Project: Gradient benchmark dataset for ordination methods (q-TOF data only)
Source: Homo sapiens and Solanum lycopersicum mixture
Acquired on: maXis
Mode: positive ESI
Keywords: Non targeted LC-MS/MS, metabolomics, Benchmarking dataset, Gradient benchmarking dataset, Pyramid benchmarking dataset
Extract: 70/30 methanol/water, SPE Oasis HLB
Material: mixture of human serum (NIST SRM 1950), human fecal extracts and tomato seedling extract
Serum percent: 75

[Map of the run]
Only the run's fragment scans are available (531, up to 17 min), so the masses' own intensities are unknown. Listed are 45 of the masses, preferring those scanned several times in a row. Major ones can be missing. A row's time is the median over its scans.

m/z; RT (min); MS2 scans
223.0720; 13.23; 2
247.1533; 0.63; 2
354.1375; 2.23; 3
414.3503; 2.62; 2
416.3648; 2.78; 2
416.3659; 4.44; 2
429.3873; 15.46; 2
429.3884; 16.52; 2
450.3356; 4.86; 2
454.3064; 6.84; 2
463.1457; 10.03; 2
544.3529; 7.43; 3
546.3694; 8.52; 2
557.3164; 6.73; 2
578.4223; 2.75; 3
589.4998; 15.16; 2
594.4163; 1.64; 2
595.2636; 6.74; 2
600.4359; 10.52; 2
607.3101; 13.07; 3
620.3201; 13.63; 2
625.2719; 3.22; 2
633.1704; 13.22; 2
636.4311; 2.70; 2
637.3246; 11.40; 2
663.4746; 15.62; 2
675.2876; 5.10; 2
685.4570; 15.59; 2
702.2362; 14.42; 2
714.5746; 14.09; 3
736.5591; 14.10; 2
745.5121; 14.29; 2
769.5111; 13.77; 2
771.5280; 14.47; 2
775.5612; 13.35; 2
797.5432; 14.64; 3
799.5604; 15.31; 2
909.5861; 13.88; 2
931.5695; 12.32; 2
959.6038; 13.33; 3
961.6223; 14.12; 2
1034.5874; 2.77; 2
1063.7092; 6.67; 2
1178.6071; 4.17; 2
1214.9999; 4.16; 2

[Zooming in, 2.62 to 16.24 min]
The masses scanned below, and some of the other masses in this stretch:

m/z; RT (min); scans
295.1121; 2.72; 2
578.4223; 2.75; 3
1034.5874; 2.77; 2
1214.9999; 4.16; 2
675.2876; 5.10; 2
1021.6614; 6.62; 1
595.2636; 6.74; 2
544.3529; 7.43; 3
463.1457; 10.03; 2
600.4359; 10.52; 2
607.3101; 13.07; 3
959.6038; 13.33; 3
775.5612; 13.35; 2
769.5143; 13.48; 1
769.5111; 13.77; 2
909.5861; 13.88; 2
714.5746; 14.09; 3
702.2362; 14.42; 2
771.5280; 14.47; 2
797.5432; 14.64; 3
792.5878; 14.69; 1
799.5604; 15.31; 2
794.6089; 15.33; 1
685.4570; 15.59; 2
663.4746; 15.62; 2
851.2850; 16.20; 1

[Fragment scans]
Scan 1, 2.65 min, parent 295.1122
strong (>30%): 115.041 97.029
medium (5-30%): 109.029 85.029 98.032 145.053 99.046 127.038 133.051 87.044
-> Tentative composition C10H19N2O8+.
Peak assignments:
  85.029 C4H5O2+
  87.044 C4H7O2+
  97.029 C5H5O2+
  109.029 C6H5O2+
  127.038 C6H7O3+
  133.051 C5H9O4+
Ranked candidates for C10H15NO8 [M+NH4]+:
  O=C1CCC(=O)N1OC1OC(CO)C(O)C(O)C1O, p=40%
  N#CC(CC(=O)O)OC1OC(CO)C(O)C(O)C1O (in silico), p=5%
  not listed, p=55%

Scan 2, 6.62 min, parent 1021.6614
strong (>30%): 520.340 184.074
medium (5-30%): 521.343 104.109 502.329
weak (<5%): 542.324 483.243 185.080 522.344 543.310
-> Tentative composition C52H99N2O13P2+. This ion alone may not settle the call. Some main peaks are unassigned, so the spectrum may be mixed.

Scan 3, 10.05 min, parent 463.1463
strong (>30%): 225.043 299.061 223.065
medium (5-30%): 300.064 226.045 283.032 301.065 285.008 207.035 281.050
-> Reads as siloxane background ion.

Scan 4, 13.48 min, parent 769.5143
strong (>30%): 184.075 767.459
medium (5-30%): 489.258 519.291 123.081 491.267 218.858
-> Tentative composition C41H74N2O9P+.
Peak assignments:
  123.081 C8H11O+
  489.258 C24H42O8P+

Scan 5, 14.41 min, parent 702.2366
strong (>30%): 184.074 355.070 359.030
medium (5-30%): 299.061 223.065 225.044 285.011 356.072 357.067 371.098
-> Reads as siloxane background ion.

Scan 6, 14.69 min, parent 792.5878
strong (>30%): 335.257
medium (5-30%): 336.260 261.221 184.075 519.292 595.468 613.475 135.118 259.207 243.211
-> Tentative composition C46H83NO7P+. The call may need more than this one scan.
Peak assignments:
  135.118 C10H15+
  243.211 C18H27+
  259.207 C18H27O+
  261.221 C18H29O+
  335.257 C21H35O3+
  613.475 C39H66O3P+

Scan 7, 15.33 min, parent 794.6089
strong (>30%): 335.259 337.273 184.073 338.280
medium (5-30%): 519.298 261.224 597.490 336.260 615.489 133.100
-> Tentatively the lipid PC O-38:5 (C46H84NO7P, [M+H]+).
Peak assignments:
  133.100 C10H13+
  184.073 C5H15NO4P+
  261.224 C18H29O+
  335.259 C21H35O3+
  337.273 C21H37O3+
  615.489 C39H68O3P+

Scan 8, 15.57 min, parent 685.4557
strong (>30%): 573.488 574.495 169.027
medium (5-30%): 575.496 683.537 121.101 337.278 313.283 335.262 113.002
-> Tentative composition C36H66N2O8P+.

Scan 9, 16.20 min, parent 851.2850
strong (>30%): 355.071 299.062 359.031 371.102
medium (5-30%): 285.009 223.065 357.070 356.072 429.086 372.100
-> Reads as siloxane background ion.

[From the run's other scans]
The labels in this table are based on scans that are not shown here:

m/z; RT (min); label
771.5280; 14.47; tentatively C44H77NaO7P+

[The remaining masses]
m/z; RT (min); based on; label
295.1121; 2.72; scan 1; tentatively C10H19N2O8+
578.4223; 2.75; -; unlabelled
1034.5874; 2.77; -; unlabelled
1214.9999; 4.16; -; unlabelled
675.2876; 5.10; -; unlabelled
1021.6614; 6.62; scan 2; tentatively C52H99N2O13P2+ (the spectrum may be mixed)
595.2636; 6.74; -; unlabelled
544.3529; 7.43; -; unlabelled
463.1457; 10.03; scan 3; probably a siloxane background ion
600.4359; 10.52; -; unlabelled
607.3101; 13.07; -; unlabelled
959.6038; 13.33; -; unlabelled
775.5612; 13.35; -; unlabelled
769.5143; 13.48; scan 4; tentatively C41H74N2O9P+
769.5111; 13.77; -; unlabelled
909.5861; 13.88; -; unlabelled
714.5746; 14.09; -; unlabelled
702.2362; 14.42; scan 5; probably a siloxane background ion
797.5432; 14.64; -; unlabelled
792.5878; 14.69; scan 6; tentatively C46H83NO7P+
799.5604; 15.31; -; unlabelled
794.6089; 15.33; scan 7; tentatively PC O-38:5, C46H84NO7P [M+H]+
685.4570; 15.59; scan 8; tentatively C36H66N2O8P+
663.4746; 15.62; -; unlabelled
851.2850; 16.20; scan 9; probably a siloxane background ion